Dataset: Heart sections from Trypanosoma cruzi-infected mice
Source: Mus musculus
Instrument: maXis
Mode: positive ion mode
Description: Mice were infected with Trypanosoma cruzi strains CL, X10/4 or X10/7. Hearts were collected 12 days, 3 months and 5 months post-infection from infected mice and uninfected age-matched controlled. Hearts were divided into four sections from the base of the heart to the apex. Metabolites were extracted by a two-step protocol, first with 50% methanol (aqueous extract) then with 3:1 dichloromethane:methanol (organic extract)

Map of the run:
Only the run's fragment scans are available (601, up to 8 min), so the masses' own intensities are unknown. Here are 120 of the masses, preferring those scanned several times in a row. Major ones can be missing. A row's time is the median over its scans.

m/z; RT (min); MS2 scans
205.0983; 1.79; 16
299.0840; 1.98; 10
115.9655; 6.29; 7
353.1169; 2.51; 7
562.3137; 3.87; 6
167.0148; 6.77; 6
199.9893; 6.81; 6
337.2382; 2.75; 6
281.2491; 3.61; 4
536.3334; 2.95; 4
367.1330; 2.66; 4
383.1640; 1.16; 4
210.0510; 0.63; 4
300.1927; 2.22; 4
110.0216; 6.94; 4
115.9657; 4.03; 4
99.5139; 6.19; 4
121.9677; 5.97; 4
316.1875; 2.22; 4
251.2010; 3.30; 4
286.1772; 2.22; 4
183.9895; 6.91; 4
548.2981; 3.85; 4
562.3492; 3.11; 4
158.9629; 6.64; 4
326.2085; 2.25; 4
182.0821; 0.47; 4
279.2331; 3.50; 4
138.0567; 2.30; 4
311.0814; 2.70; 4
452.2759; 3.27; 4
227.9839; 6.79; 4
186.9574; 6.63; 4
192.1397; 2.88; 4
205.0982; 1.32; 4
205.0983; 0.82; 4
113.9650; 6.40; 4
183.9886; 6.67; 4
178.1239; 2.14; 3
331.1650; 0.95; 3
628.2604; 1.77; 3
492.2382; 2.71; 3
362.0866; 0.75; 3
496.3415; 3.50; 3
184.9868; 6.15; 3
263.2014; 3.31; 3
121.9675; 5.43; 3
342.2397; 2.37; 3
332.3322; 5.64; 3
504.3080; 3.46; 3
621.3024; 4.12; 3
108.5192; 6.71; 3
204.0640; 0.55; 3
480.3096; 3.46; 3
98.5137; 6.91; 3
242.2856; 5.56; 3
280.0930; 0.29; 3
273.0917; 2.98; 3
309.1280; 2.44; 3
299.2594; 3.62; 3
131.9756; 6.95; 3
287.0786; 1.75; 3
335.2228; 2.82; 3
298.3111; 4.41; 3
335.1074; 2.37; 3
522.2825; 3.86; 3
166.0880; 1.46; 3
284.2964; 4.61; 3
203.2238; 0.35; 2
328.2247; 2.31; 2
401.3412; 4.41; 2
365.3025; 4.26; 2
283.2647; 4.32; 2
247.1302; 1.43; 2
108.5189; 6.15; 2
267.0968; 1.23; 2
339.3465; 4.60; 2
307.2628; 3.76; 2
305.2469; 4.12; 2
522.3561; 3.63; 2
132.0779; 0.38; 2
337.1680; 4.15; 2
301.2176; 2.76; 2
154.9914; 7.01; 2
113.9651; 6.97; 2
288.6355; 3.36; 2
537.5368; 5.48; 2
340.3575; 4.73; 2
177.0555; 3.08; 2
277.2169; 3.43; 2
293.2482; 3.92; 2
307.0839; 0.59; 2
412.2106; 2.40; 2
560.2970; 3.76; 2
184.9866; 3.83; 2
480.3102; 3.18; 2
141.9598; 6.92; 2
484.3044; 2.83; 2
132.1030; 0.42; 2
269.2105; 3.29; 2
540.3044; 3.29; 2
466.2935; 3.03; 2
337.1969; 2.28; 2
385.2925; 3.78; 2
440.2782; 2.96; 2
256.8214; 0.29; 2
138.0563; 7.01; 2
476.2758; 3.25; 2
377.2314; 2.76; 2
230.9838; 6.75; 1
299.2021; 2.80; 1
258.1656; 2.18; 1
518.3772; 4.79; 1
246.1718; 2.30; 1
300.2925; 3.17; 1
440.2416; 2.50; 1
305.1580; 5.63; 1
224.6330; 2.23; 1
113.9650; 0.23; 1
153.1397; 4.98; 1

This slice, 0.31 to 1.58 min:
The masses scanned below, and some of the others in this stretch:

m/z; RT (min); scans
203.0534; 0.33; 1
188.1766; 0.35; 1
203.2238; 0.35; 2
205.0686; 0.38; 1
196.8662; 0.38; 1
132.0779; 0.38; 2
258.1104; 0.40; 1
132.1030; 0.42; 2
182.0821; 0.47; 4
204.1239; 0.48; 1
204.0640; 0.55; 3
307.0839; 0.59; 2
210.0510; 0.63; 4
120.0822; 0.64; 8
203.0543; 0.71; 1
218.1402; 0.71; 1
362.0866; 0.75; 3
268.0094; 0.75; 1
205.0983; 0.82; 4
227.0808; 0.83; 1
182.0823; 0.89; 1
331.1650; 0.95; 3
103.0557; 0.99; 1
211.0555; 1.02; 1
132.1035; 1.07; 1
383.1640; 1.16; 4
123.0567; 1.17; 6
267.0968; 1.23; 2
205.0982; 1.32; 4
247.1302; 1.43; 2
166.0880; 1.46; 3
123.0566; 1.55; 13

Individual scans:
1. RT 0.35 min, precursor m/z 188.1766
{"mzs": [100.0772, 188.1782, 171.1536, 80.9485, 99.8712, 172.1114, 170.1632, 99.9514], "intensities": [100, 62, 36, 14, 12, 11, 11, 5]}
Ion C9H22N3O+, likely [M+H]+ of C9H21N3O; structure open. (p = 0.82).
Candidates for C9H21N3O [M+H]+, with the chance of each:
  N1-Acetylspermidine, CC(=O)NCCCNCCCCN, p=0.33
  5-amino-N-(4-aminobutyl)pentanamide, NCCCCNC(=O)CCCCN, p=0.05
  none of these, p=0.62
Fragment ions:
  188.1782 precursor
  100.0772 C5H10NO+ (loss of C4H12N2)

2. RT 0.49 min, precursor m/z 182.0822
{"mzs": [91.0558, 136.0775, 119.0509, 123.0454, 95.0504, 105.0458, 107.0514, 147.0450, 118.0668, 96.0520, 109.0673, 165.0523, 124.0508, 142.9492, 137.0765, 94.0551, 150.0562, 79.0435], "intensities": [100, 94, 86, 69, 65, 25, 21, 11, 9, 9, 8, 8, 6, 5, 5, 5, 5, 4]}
Likely Tyrosine, NC(Cc1ccc(O)cc1)C(=O)O (C9H11NO3, [M+H]+). (p = 0.89). Class: Carboxylic acids and derivatives.
Candidates for C9H11NO3 [M+H]+, with the chance of each:
  Tyrosine, NC(Cc1ccc(O)cc1)C(=O)O, p=0.89
  none of these, p=0.11
Fragment ions:
  150.0562 C8H8NO2+ (loss of CH4O)
  147.0450 C9H7O2+ (loss of H2O + NH3)
  136.0775 C8H10NO+ tyrosine immonium
  123.0454 C7H7O2+ (loss of C2H5NO)
  119.0509 C8H7O+ (loss of CH5NO2)
  118.0668 C8H8N+ (loss of CH2O2 + H2O)
  109.0673 C7H9O+ from *Cc1ccc(O)cc1
  107.0514 C7H7O+ hydroxybenzyl
  95.0504 C6H7O+ from *c1ccc(O)cc1
  91.0558 C7H7+ benzyl/tropylium

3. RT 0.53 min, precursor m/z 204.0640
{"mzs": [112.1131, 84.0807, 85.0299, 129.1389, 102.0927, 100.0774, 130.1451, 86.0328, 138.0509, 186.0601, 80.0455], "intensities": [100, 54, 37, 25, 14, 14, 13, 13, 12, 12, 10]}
Comes out with scan 2, and together they fit one molecule, C9H11NO3, as [M+H]+ there and [M+Na]+ here. So this ion is probably C9H11NNaO3+.

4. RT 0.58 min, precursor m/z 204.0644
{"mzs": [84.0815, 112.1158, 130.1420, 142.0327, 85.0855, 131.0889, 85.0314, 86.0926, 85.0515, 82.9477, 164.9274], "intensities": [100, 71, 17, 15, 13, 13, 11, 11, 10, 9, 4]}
Elutes with scan 2, and the two masses fit one molecule, C9H11NO3, as [M+H]+ there and [M+Na]+ here. So this ion is probably C9H11NNaO3+.

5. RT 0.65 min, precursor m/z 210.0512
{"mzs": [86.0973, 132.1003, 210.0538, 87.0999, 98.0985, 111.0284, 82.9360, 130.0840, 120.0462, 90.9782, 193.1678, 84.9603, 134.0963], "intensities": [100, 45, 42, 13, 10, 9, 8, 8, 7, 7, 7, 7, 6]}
Tentative composition C11H9NNaO2+. This ion alone may not settle the call. Some main peaks are unassigned, so the spectrum may be mixed.

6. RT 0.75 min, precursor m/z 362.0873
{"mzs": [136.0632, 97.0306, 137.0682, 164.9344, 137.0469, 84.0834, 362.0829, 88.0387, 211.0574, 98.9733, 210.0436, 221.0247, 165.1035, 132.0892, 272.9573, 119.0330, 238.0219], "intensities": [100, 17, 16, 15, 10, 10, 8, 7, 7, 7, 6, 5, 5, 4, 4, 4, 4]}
Ion C11H17N5O7P+, likely [M+H]+ of C11H16N5O7P; structure open. (p = 0.82).
Fragment ions:
  165.1035 C9H13N2O+
  97.0306 C5H5O2+
  88.0387 C3H6NO2+

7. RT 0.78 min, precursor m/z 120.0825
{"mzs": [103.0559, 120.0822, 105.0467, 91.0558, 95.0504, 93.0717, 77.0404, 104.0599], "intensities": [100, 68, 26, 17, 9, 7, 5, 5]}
Tentative composition C8H10N+. This scan alone may not settle the call. (p = 0.81).
Fragment ions:
  120.0822 precursor
  103.0559 C8H7+ (loss of NH3)
  93.0717 C7H9+ (loss of HCN)
  91.0558 C7H7+ (loss of CH3N)
  77.0404 C6H5+ (loss of C2H5N)

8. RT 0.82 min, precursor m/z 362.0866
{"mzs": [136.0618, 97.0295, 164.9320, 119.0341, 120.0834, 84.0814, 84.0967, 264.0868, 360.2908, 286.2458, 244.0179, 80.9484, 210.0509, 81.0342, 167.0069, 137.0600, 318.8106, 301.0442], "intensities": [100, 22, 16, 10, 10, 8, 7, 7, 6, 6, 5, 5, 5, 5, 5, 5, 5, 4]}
Tentative composition C11H17N5O7P+. (p = 0.58).
Candidates for C11H16N5O7P [M+H]+, with the chance of each:
  COP(=O)(O)OCC1OC(n2cnc3c(N)ncnc32)C(O)C1O, p=0.32
  2'-O-methyladenosine 5'-monophosphate, COC1C(O)C(COP(=O)(O)O)OC1n1cnc2c(N)ncnc21, p=0.07
  none of these, p=0.61
Fragment ions:
  210.0509 C8H8N3O4+
  97.0295 C5H5O2+
  84.0814 C5H10N+
  81.0342 C5H5O+

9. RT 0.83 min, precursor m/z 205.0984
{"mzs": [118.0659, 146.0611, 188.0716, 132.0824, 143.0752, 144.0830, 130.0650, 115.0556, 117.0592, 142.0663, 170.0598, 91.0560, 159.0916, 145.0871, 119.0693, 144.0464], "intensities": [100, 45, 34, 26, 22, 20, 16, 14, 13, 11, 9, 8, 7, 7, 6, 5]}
Likely Tryptophan, NC(Cc1c[nH]c2ccccc12)C(=O)O (C11H12N2O2, [M+H]+). (p = 0.71). Class: Indoles and derivatives.
Candidates for C11H12N2O2 [M+H]+, with the chance of each:
  Tryptophan, NC(Cc1c[nH]c2ccccc12)C(=O)O, p=0.71
  none of these, p=0.29
Fragment ions:
  188.0716 C11H10NO2+ (loss of NH3)
  170.0598 C11H8NO+ (loss of H2O + NH3)
  159.0916 C10H11N2+ tryptophan immonium
  146.0611 C9H8NO+ (loss of C2H5NO)
  144.0830 C10H10N+ (loss of CH3NO2)
  144.0464 C9H6NO+ (loss of C2H7NO)
  142.0663 C10H8N+ (loss of CH5NO2)
  132.0824 C9H10N+ from *Cc1c[nH]c2ccccc12
  130.0650 C9H8N+ indolylmethyl (quinolinium)
  118.0659 C8H8N+ from *c1c[nH]c2ccccc12
  115.0556 C9H7+ (loss of C2H6N2O2)
  91.0560 C7H7+

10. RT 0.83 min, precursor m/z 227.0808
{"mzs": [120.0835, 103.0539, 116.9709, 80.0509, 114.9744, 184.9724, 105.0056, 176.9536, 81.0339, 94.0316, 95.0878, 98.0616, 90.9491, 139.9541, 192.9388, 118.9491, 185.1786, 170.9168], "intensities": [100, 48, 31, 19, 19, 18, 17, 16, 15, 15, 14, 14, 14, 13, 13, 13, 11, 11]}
Elutes with scan 9, and together they fit one molecule, C11H12N2O2, as [M+H]+ there and [M+Na]+ here. The ion is then C11H12N2NaO2+.

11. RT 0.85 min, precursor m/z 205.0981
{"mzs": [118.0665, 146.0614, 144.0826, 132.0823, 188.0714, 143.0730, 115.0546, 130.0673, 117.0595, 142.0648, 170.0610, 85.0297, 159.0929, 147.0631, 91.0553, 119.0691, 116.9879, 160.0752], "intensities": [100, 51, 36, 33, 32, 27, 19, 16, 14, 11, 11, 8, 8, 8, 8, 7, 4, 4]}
Likely Tryptophan, NC(Cc1c[nH]c2ccccc12)C(=O)O (C11H12N2O2, [M+H]+). (p = 0.71). Class: Indoles and derivatives.
Candidates for C11H12N2O2 [M+H]+, with the chance of each:
  Tryptophan, NC(Cc1c[nH]c2ccccc12)C(=O)O, p=0.71
  none of these, p=0.29
Fragment ions:
  188.0714 C11H10NO2+ (loss of NH3)
  170.0610 C11H8NO+ (loss of H2O + NH3)
  160.0752 C10H10NO+ (loss of CH3NO)
  159.0929 C10H11N2+ tryptophan immonium
  146.0614 C9H8NO+ (loss of C2H5NO)
  144.0826 C10H10N+ (loss of CH3NO2)
  142.0648 C10H8N+ (loss of CH5NO2)
  132.0823 C9H10N+ from *Cc1c[nH]c2ccccc12
  130.0673 C9H8N+ indolylmethyl (quinolinium)
  118.0665 C8H8N+ from *c1c[nH]c2ccccc12
  115.0546 C9H7+ (loss of C2H6N2O2)
  91.0553 C7H7+
  85.0297 C4H5O2+

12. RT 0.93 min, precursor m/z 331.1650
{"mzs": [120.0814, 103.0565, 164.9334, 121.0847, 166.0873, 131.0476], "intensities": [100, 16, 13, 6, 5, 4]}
Composition C18H23N2O4+; not identified further. (p = 0.96). Class: Carboxylic acids and derivatives.
Fragment ions:
  166.0873 C9H12NO2+
  131.0476 C4H7N2O3+
  120.0814 C8H10N+
  103.0565 C8H7+

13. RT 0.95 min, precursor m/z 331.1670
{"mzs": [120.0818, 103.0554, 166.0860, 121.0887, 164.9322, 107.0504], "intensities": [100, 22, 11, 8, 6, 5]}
Composition C18H23N2O4+; not identified further. (p = 0.96). Class: Carboxylic acids and derivatives.
Fragment ions:
  166.0860 C9H12NO2+
  120.0818 C8H10N+
  107.0504 C7H7O+
  103.0554 C8H7+

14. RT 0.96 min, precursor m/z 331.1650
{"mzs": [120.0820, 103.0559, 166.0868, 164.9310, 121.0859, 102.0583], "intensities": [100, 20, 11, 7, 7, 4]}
Composition C18H23N2O4+; not identified further. (p = 0.96). Class: Carboxylic acids and derivatives.
Fragment ions:
  166.0868 C9H12NO2+
  120.0820 C8H10N+
  103.0559 C8H7+

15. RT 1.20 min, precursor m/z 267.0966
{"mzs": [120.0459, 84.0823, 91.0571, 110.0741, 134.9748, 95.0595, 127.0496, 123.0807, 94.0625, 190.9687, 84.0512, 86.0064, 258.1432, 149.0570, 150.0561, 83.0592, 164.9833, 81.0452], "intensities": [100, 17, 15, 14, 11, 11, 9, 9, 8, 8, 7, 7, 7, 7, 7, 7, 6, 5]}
Tentative composition C12H15N2O5+. This scan alone may not settle the call. (p = 0.57).
Candidates for C12H14N2O5 [M+H]+, with the chance of each:
  Aminobenzoyl-glutamate, Nc1ccc(C(=O)NC(CCC(=O)O)C(=O)O)cc1, p=0.21
  none of these, p=0.79
Fragment ions:
  150.0561 C8H8NO2+
  149.0570 C4H9N2O4+
  127.0496 C5H7N2O2+
  123.0807 C8H11O+
  120.0459 C7H6NO+
  95.0595 C5H7N2+
  84.0823 C5H10N+
  83.0592 C4H7N2+
  81.0452 C4H5N2+

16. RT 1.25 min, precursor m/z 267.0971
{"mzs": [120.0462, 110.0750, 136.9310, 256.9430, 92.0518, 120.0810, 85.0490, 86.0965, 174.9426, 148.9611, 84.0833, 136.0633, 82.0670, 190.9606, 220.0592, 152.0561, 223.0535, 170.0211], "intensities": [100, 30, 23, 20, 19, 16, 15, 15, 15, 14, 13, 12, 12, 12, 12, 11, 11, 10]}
Ion C12H15N2O5+, likely [M+H]+ of C12H14N2O5; structure open. This scan alone may not settle the call. (p = 0.82).
Candidates for C12H14N2O5 [M+H]+, with the chance of each:
  Aminobenzoyl-glutamate, Nc1ccc(C(=O)NC(CCC(=O)O)C(=O)O)cc1, p=0.31
  none of these, p=0.69
Fragment ions:
  220.0592 C11H10NO4+ (loss of CH5NO)
  152.0561 C4H10NO5+
  120.0810 C8H10N+
  120.0462 C7H6NO+
  92.0518 C6H6N+
  82.0670 C5H8N+

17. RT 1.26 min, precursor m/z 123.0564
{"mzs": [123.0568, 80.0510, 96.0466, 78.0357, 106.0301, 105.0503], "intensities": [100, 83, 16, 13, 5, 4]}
Likely Nicotinamide, NC(=O)c1cccnc1 (C6H6N2O, [M+H]+). (p = 0.89). Class: Pyridines and derivatives.
Candidates for C6H6N2O [M+H]+, with the chance of each:
  Nicotinamide, NC(=O)c1cccnc1, p=0.89
  none of these, p=0.11
Fragment ions:
  123.0568 precursor
  106.0301 C6H4NO+ (loss of NH3)
  96.0466 C5H6NO+ (loss of HCN)
  80.0510 C5H6N+ (loss of HNCO)
  78.0357 C5H4N+ (loss of CH3NO)

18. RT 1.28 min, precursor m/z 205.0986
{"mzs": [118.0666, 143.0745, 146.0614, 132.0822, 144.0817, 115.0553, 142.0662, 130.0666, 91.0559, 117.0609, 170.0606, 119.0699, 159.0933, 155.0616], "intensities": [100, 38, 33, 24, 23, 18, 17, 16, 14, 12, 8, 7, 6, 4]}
Likely Tryptophan, NC(Cc1c[nH]c2ccccc12)C(=O)O (C11H12N2O2, [M+H]+). (p = 0.72). Class: Indoles and derivatives.
Candidates for C11H12N2O2 [M+H]+, with the chance of each:
  Tryptophan, NC(Cc1c[nH]c2ccccc12)C(=O)O, p=0.72
  none of these, p=0.28
Fragment ions:
  170.0606 C11H8NO+ (loss of H2O + NH3)
  159.0933 C10H11N2+ tryptophan immonium
  155.0616 C10H7N2+
  146.0614 C9H8NO+ (loss of C2H5NO)
  144.0817 C10H10N+ (loss of CH3NO2)
  142.0662 C10H8N+ (loss of CH5NO2)
  132.0822 C9H10N+ from *Cc1c[nH]c2ccccc12
  130.0666 C9H8N+ indolylmethyl (quinolinium)
  118.0666 C8H8N+ from *c1c[nH]c2ccccc12
  115.0553 C9H7+ (loss of C2H6N2O2)
  91.0559 C7H7+

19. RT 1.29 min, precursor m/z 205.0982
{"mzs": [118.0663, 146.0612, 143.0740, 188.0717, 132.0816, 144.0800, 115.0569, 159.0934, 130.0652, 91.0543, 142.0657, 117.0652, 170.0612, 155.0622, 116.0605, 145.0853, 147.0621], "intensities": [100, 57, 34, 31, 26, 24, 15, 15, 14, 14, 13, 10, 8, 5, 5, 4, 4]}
Tentatively Tryptophan, NC(Cc1c[nH]c2ccccc12)C(=O)O (C11H12N2O2, [M+H]+). (p = 0.66). Class: Indoles and derivatives. This scan alone may not settle the call.
Candidates for C11H12N2O2 [M+H]+, with the chance of each:
  Tryptophan, NC(Cc1c[nH]c2ccccc12)C(=O)O, p=0.66
  none of these, p=0.34
Fragment ions:
  188.0717 C11H10NO2+ (loss of NH3)
  170.0612 C11H8NO+ (loss of H2O + NH3)
  159.0934 C10H11N2+ (loss of CH2O2)
  155.0622 C10H7N2+
  146.0612 C9H8NO+ (loss of C2H5NO)
  144.0800 C10H10N+ (loss of CH3NO2)
  142.0657 C10H8N+ (loss of CH5NO2)
  132.0816 C9H10N+ (loss of C2H3NO2)
  130.0652 C9H8N+ (loss of C2H5NO2)
  118.0663 C8H8N+ (loss of C3H5NO2)
  117.0652 C4H9N2O2+ (loss of C7H4)
  91.0543 C7H7+

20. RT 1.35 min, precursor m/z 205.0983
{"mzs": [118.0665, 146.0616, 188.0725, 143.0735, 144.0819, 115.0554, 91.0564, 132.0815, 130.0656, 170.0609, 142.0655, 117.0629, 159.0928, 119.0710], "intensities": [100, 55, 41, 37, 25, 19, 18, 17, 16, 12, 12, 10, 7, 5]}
Composition C11H13N2O2+; not identified further. (p = 0.92). Class: Indoles and derivatives.
Candidates for C11H12N2O2 [M+H]+, with the chance of each:
  Tryptophan, NC(Cc1c[nH]c2ccccc12)C(=O)O, p=0.23
  none of these, p=0.77
Fragment ions:
  188.0725 C11H10NO2+ (loss of NH3)
  170.0609 C11H8NO+ (loss of H2O + NH3)
  159.0928 C10H11N2+ (loss of CH2O2)
  146.0616 C9H8NO+ (loss of C2H5NO)
  144.0819 C10H10N+ (loss of CH3NO2)
  142.0655 C10H8N+ (loss of CH5NO2)
  132.0815 C9H10N+ (loss of C2H3NO2)
  130.0656 C9H8N+ (loss of C2H5NO2)
  118.0665 C8H8N+ (loss of C3H5NO2)
  115.0554 C9H7+ (loss of C2H6N2O2)
  91.0564 C7H7+

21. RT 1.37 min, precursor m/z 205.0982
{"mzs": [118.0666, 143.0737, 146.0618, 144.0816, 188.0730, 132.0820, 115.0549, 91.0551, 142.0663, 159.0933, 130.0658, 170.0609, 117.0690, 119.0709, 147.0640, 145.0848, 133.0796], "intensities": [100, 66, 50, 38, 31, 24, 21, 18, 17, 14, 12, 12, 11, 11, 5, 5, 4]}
Likely Tryptophan, NC(Cc1c[nH]c2ccccc12)C(=O)O (C11H12N2O2, [M+H]+). (p = 0.71). Class: Indoles and derivatives.
Candidates for C11H12N2O2 [M+H]+, with the chance of each:
  Tryptophan, NC(Cc1c[nH]c2ccccc12)C(=O)O, p=0.71
  none of these, p=0.29
Fragment ions:
  188.0730 C11H10NO2+ (loss of NH3)
  170.0609 C11H8NO+ (loss of H2O + NH3)
  159.0933 C10H11N2+ tryptophan immonium
  146.0618 C9H8NO+ (loss of C2H5NO)
  144.0816 C10H10N+ (loss of CH3NO2)
  142.0663 C10H8N+ (loss of CH5NO2)
  132.0820 C9H10N+ from *Cc1c[nH]c2ccccc12
  130.0658 C9H8N+ indolylmethyl (quinolinium)
  118.0666 C8H8N+ from *c1c[nH]c2ccccc12
  117.0690 C9H9+ (loss of C2H4N2O2)
  115.0549 C9H7+ (loss of C2H6N2O2)
  91.0551 C7H7+

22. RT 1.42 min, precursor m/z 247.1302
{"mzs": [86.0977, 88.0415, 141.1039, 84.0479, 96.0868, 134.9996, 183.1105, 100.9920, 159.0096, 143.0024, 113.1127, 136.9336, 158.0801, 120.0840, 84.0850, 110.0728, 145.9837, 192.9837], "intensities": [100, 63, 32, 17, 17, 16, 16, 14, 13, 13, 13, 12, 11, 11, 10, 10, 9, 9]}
Tentative composition C10H19N2O5+. (p = 0.55). Class: Carboxylic acids and derivatives.
Candidates for C10H18N2O5 [M+H]+, with the chance of each:
  Leu-Asp, CC(C)CC(N)C(=O)NC(CC(=O)O)C(=O)O, p=0.06
  aspartylleucine, CC(C)CC(NC(=O)C(N)CC(=O)O)C(=O)O, p=0.05
  Asp-Ile, CCC(C)C(NC(=O)C(N)CC(=O)O)C(=O)O, p=0.04
  none of these, p=0.85
Fragment ions:
  141.1039 C7H13N2O+
  88.0415 C3H6NO2+
  86.0977 C5H12N+

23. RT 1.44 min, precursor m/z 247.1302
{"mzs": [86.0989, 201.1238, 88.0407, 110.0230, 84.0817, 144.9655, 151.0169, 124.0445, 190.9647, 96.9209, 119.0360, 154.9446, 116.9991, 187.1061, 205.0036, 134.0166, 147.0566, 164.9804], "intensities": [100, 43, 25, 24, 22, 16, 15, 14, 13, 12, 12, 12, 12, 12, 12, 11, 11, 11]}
Tentative composition C10H19N2O5+. Some main peaks are unassigned, so the spectrum may be mixed.

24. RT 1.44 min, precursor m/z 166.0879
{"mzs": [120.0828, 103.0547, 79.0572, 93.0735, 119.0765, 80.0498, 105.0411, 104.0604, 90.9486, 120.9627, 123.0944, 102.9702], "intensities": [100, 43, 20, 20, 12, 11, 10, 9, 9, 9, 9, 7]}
Likely Phenylalanine, NC(Cc1ccccc1)C(=O)O (C9H11NO2, [M+H]+). This scan alone may not settle the call. (p = 0.72).
Candidates for C9H11NO2 [M+H]+, with the chance of each:
  Phenylalanine, NC(Cc1ccccc1)C(=O)O, p=0.72
  none of these, p=0.28
Fragment ions:
  120.0828 C8H10N+ phenylalanine immonium
  103.0547 C8H7+ (loss of CH5NO2)
  80.0498 C5H6N+ (loss of C4H6O2)

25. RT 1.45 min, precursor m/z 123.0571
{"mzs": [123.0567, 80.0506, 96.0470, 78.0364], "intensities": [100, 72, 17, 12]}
Tentatively Nicotinamide, NC(=O)c1cccnc1 (C6H6N2O, [M+H]+). This scan alone may not settle the call. (p = 0.56).
Candidates for C6H6N2O [M+H]+, with the chance of each:
  Nicotinamide, NC(=O)c1cccnc1, p=0.56
  none of these, p=0.44
Fragment ions:
  123.0567 precursor
  80.0506 C5H6N+ (loss of HNCO)

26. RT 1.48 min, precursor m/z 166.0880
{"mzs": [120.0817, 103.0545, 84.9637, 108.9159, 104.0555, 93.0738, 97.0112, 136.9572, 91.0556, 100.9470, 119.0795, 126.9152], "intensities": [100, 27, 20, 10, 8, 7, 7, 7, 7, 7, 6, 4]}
Likely Phenylalanine, NC(Cc1ccccc1)C(=O)O (C9H11NO2, [M+H]+). This scan alone may not settle the call. (p = 0.74).
Candidates for C9H11NO2 [M+H]+, with the chance of each:
  Phenylalanine, NC(Cc1ccccc1)C(=O)O, p=0.74
  none of these, p=0.26
Fragment ions:
  120.0817 C8H10N+ phenylalanine immonium
  103.0545 C8H7+ (loss of CH5NO2)
  91.0556 C7H7+ benzyl/tropylium

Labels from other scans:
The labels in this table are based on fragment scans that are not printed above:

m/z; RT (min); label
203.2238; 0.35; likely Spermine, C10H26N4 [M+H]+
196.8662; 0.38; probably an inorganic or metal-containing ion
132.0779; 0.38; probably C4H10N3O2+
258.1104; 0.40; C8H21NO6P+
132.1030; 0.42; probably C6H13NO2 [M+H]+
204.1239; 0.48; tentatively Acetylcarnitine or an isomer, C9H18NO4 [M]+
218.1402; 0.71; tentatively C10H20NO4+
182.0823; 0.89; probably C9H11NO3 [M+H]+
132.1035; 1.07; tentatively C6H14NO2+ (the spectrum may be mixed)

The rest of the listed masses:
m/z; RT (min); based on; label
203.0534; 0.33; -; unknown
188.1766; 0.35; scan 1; probably C9H21N3O [M+H]+
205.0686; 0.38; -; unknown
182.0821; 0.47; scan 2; likely Tyrosine, C9H11NO3 [M+H]+
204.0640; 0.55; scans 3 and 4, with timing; probably [M+Na]+ of the molecule that gives 182.0821 (likely Tyrosine)
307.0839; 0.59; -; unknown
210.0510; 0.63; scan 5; tentatively C11H9NNaO2+ (the spectrum may be mixed)
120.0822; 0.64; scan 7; tentatively C8H10N+
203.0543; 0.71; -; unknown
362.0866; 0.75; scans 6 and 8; probably C11H16N5O7P [M+H]+
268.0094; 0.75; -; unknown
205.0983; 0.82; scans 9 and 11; likely Tryptophan, C11H12N2O2 [M+H]+
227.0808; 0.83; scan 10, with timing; probably [M+Na]+ of the molecule that gives 205.0983 (likely Tryptophan)
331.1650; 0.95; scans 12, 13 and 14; C18H23N2O4+
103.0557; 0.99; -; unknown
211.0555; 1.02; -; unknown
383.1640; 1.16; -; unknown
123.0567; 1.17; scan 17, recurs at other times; likely Nicotinamide, C6H6N2O [M+H]+ (perhaps background, or a peak's tail)
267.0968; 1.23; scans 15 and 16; probably C12H14N2O5 [M+H]+
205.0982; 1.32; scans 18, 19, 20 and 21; likely Tryptophan, C11H12N2O2 [M+H]+
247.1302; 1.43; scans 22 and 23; tentatively C10H19N2O5+
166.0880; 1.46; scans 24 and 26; likely Phenylalanine, C9H11NO2 [M+H]+
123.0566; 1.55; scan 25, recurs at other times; tentatively Nicotinamide, C6H6N2O [M+H]+ (perhaps background, or a peak's tail)

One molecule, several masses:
- At 0.47 min, 2 masses probably come from one molecule, likely Tyrosine (C9H11NO3): 182.0821 [M+H]+ and 204.0640 [M+Na]+.
- At 0.82 min, 2 masses probably come from one molecule, likely Tryptophan (C11H12N2O2): 205.0983 [M+H]+ and 227.0808 [M+Na]+.